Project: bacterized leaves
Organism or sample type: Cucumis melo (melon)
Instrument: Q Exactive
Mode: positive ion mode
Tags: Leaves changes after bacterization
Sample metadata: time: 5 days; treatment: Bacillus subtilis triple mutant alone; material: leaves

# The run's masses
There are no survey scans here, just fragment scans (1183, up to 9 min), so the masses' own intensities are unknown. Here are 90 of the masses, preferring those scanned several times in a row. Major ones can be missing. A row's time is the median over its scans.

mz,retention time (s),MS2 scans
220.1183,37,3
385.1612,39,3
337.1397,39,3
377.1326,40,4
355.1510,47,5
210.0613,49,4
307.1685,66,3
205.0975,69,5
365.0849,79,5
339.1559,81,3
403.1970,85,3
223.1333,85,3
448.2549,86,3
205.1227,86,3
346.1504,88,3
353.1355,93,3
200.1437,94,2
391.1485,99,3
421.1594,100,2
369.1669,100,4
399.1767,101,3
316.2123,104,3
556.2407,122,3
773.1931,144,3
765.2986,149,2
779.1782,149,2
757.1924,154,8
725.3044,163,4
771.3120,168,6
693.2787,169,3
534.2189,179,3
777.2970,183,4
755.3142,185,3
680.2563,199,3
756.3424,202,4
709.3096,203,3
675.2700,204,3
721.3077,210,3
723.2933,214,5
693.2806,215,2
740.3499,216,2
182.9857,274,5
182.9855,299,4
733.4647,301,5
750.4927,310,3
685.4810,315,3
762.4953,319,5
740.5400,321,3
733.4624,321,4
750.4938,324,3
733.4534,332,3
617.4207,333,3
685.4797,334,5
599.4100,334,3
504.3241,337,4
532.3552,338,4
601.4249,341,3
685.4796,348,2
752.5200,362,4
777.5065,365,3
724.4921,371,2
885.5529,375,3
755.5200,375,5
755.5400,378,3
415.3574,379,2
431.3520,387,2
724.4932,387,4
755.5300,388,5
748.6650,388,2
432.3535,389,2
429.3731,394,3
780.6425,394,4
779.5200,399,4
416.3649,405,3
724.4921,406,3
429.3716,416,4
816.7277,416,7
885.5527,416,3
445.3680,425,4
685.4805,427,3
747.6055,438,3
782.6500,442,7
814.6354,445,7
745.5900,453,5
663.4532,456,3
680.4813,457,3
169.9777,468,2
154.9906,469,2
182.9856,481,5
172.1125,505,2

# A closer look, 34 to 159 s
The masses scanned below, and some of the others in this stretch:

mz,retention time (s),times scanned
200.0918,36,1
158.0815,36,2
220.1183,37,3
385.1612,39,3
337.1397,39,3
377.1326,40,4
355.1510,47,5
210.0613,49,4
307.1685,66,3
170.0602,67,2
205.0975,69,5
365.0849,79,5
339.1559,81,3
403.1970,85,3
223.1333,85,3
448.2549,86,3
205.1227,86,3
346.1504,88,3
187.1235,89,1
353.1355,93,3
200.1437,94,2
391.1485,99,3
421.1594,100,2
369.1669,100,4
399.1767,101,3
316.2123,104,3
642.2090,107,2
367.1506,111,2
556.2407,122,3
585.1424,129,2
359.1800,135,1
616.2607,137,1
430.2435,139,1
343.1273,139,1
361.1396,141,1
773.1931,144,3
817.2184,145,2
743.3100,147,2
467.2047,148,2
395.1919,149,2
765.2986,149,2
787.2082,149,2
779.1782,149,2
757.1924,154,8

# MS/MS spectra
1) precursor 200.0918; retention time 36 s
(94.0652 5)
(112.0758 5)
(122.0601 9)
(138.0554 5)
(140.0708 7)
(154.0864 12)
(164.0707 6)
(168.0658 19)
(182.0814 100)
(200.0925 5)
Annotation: Peaks explained: 182.0814 C9H12NO3+, 168.0658 C8H10NO3+. Ion C9H14NO4+, likely [M+H]+ of C9H13NO4; structure open.

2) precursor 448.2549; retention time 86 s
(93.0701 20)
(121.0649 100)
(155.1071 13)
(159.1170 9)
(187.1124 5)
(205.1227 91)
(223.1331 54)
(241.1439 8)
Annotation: Ion formula probably C21H38NO9+.

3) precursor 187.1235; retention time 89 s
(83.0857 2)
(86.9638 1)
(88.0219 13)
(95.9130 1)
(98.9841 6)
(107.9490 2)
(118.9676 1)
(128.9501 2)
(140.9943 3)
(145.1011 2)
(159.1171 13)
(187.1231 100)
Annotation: Low-mass fragments fit 159.1171 C12H15+, 145.1011 C11H13+, 83.0857 C6H11+.

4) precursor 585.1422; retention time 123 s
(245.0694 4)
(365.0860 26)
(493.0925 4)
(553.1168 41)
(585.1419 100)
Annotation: Ion formula probably C23H30NaO16+. A better scan would help confirm this.

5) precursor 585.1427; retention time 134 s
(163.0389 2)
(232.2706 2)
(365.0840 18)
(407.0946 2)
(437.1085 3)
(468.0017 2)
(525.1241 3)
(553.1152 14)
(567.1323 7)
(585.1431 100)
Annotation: Ion C23H30NaO16+, likely [M+Na]+ of C23H30O16; structure open. A better scan would help confirm this.

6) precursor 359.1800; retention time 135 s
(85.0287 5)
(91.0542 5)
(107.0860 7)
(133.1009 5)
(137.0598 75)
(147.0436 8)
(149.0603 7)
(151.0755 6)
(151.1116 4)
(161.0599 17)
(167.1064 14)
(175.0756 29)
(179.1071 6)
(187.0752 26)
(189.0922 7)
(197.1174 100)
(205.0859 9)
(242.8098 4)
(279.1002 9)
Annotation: Low-mass fragments fit 133.1009 C10H13+, 107.0860 C8H11+.

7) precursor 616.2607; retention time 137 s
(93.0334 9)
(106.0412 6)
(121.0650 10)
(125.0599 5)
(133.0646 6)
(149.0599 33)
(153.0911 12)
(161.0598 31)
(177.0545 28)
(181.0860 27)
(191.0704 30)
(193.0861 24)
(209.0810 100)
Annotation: [M+NH4]+ of C28H38O14; a weak lead is COc1cc(C=CCO)cc(OC)c1OC(CO)C(O)c1cc(OC)c(OC2OC(CO)C(O)C(O)C2O)c(OC)c1 or something close to it. Likely class: Lignan glycosides.
Ranked candidates for C28H38O14 [M+NH4]+:
- COc1cc(C=CCO)cc(OC)c1OC(CO)C(O)c1cc(OC)c(OC2OC(CO)C(O)C(O)C2O)c(OC)c1: 0.11
- COc1cc(C(O)C(COC2OC(CO)C(O)C(O)C2O)Oc2c(OC)cc(C=CCO)cc2OC)cc(OC)c1O: 0.09
- COc1cc(C(O)C(CO)Oc2c(OC)cc(C=CCOC3OC(CO)C(O)C(O)C3O)cc2OC)cc(OC)c1O: 0.04
- COc1cc(C(O)C(COC2C(O)OC(CO)C(O)C2O)Oc2c(OC)cc(C=CCO)cc2OC)cc(OC)c1O: 0.03
- something else: 0.73

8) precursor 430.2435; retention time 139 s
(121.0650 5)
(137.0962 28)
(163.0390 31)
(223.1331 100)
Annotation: Assigned ions: 223.1331 C13H19O3+, 163.0390 C9H7O3+. Ion formula probably C21H36NO8+.

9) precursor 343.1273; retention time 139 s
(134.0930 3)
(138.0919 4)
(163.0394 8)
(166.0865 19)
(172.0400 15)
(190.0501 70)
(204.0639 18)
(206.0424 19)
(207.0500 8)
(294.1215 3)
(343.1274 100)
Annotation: Composition C16H20N2NaO5+; not identified further. This ion alone may not settle the call.

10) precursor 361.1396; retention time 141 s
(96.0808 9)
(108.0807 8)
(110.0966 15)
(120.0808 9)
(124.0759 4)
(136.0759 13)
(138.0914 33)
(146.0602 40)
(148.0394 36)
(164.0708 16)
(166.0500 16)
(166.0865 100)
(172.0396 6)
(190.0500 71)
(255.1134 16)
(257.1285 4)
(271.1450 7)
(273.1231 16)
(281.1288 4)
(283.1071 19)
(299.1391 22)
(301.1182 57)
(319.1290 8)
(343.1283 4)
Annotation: Ion C18H21N2O6+, likely [M+H]+ of C18H20N2O6; structure open.

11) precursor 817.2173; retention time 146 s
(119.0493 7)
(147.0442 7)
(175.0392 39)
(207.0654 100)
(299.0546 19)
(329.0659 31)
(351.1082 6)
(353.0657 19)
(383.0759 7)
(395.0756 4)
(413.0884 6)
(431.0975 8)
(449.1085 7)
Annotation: Assigned ions: 207.0654 C11H11O4+, 175.0392 C10H7O3+. [M+H]+ of C38H40O20; a weak lead is 7-O-(6-sinapoylglucosyl)isoorientin, COc1cc(C=CC(=O)OCC2OC(Oc3cc4oc(-c5ccc(O)c(O)c5)cc(=O)c4c(O)c3C3OC(CO)C(O)C(O)C3O)C(O)C(O)C2O)cc(OC)c1O or something close to it.
Ranked candidates for C38H40O20 [M+H]+:
- 7-O-(6-sinapoylglucosyl)isoorientin, COc1cc(C=CC(=O)OCC2OC(Oc3cc4oc(-c5ccc(O)c(O)c5)cc(=O)c4c(O)c3C3OC(CO)C(O)C(O)C3O)C(O)C(O)C2O)cc(OC)c1O: 0.27
- something else: 0.73

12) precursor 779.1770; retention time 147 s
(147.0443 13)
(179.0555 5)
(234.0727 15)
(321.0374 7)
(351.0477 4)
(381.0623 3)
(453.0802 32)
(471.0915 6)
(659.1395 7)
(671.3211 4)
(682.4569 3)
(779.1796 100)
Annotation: Ion C36H36NaO18+, likely [M+Na]+ of C36H36O18; structure open. A better scan would help confirm this.
Ranked candidates for C36H36O18 [M+Na]+:
- Isovitexin 7-O-(6'''-caffeoyl)-glucopyranoside, O=C(C=Cc1ccc(O)c(O)c1)OCC1OC(Oc2cc3oc(-c4ccc(O)cc4)cc(=O)c3c(O)c2C2OC(CO)C(O)C(O)C2O)C(O)C(O)C1O: 0.09
- O=C(C=Cc1ccc(O)c(O)c1)OCC1OC(OC2C(c3c(O)cc4oc(-c5ccc(O)cc5)cc(=O)c4c3O)OC(CO)C(O)C2O)C(O)C(O)C1O: 0.05
- something else: 0.86

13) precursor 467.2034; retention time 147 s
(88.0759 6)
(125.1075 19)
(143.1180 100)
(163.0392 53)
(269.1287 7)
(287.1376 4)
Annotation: Assigned product ions: 269.1287 C16H17N2O2+, 163.0392 C9H7O3+, 143.1180 C7H15N2O+, 125.1075 C7H13N2+, 88.0759 C4H10NO+. Ion formula probably C22H31N2O9+.

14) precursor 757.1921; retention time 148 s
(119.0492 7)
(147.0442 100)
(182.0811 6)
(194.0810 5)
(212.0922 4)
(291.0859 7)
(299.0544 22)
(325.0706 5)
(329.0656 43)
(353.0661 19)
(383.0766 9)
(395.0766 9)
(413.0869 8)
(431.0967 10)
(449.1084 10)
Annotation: Tentative formulas, best first: C31H37N2O20+ 0.10.

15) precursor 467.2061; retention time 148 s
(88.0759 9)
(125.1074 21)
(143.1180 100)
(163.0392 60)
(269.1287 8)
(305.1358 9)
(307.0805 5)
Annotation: Tentative formulas, best first: C19H35N2O9S+ 0.34. Low-mass fragments fit 143.1180 C7H15N2O+, 125.1074 C7H13N2+, 88.0759 C4H10NO+.

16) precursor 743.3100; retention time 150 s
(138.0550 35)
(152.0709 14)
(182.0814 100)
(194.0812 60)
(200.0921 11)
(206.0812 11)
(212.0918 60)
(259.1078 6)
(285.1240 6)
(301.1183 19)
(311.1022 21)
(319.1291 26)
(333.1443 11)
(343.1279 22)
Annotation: Low-mass fragments fit 152.0709 C8H10NO2+, 138.0550 C7H8NO2+.

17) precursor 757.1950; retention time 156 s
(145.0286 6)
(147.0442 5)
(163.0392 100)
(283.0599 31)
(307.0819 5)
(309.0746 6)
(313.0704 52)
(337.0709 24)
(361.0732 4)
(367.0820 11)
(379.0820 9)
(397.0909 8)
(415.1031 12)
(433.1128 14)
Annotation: Peaks explained: 313.0704 C17H13O6+, 283.0599 C16H11O5+, 163.0392 C9H7O3+. [M+H]+ of C36H36O18; a weak lead is O=C(C=Cc1ccc(O)c(O)c1)OCC1OC(OC2C(c3c(O)cc4oc(-c5ccc(O)cc5)cc(=O)c4c3O)OC(CO)C(O)C2O)C(O)C(O)C1O or something close to it.
Ranked candidates for C36H36O18 [M+H]+:
- O=C(C=Cc1ccc(O)c(O)c1)OCC1OC(OC2C(c3c(O)cc4oc(-c5ccc(O)cc5)cc(=O)c4c3O)OC(CO)C(O)C2O)C(O)C(O)C1O: 0.23
- Isovitexin 7-O-(6'''-caffeoyl)-glucopyranoside, O=C(C=Cc1ccc(O)c(O)c1)OCC1OC(Oc2cc3oc(-c4ccc(O)cc4)cc(=O)c3c(O)c2C2OC(CO)C(O)C(O)C2O)C(O)C(O)C1O: 0.08
- something else: 0.69

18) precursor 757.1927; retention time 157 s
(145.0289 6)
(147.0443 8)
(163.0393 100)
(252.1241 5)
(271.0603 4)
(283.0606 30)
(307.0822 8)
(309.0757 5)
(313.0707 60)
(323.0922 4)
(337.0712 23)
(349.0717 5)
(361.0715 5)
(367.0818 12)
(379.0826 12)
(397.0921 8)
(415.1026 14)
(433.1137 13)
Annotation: Tentative formulas, best first: C43H33O13+ 0.62; C31H37N2O20+ 0.16. The first would be C43H32O13 as [M+H]+.

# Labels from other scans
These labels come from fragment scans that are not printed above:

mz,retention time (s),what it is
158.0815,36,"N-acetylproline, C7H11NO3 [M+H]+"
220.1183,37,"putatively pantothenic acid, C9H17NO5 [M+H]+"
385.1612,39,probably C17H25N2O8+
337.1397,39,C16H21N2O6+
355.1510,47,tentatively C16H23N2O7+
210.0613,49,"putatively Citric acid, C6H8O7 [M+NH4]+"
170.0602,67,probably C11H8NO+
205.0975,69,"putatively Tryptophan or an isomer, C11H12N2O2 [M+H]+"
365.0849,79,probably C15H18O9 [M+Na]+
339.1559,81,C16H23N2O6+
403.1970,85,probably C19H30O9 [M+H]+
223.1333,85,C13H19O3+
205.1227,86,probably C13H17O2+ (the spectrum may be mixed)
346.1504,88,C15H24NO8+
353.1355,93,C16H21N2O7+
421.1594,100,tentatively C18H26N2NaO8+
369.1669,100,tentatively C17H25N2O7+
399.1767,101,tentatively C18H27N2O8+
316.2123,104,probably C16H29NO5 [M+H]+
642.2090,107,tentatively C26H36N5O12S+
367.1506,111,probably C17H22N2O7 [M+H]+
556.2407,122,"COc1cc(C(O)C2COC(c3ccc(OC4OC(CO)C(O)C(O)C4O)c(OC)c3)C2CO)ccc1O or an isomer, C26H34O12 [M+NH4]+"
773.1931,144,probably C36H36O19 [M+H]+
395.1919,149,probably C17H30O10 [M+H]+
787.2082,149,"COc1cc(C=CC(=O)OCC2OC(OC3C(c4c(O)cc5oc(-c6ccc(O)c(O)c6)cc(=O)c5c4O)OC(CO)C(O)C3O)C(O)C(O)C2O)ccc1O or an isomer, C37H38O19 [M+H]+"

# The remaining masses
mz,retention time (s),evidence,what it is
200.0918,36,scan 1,probably C9H13NO4 [M+H]+
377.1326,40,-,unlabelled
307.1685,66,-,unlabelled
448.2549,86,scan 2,tentatively C21H38NO9+
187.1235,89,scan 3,unlabelled
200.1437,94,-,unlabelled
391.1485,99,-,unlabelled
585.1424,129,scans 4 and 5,probably C23H30O16 [M+Na]+
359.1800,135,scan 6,unlabelled
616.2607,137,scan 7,"tentatively COc1cc(C=CCO)cc(OC)c1OC(CO)C(O)c1cc(OC)c(OC2OC(CO)C(O)C(O)C2O)c(OC)c1 or an isomer, C28H38O14 [M+NH4]+"
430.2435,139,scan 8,tentatively C21H36NO8+
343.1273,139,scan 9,probably C16H20N2NaO5+
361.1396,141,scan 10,probably C18H20N2O6 [M+H]+
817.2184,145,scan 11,"tentatively 7-O-(6-sinapoylglucosyl)isoorientin or an isomer, C38H40O20 [M+H]+"
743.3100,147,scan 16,unlabelled
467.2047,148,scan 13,tentatively C22H31N2O9+
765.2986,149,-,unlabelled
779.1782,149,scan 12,probably C36H36O18 [M+Na]+
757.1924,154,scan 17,"tentatively O=C(C=Cc1ccc(O)c(O)c1)OCC1OC(OC2C(c3c(O)cc4oc(-c5ccc(O)cc5)cc(=O)c4c3O)OC(CO)C(O)C2O)C(O)C(O)C1O or an isomer, C36H36O18 [M+H]+"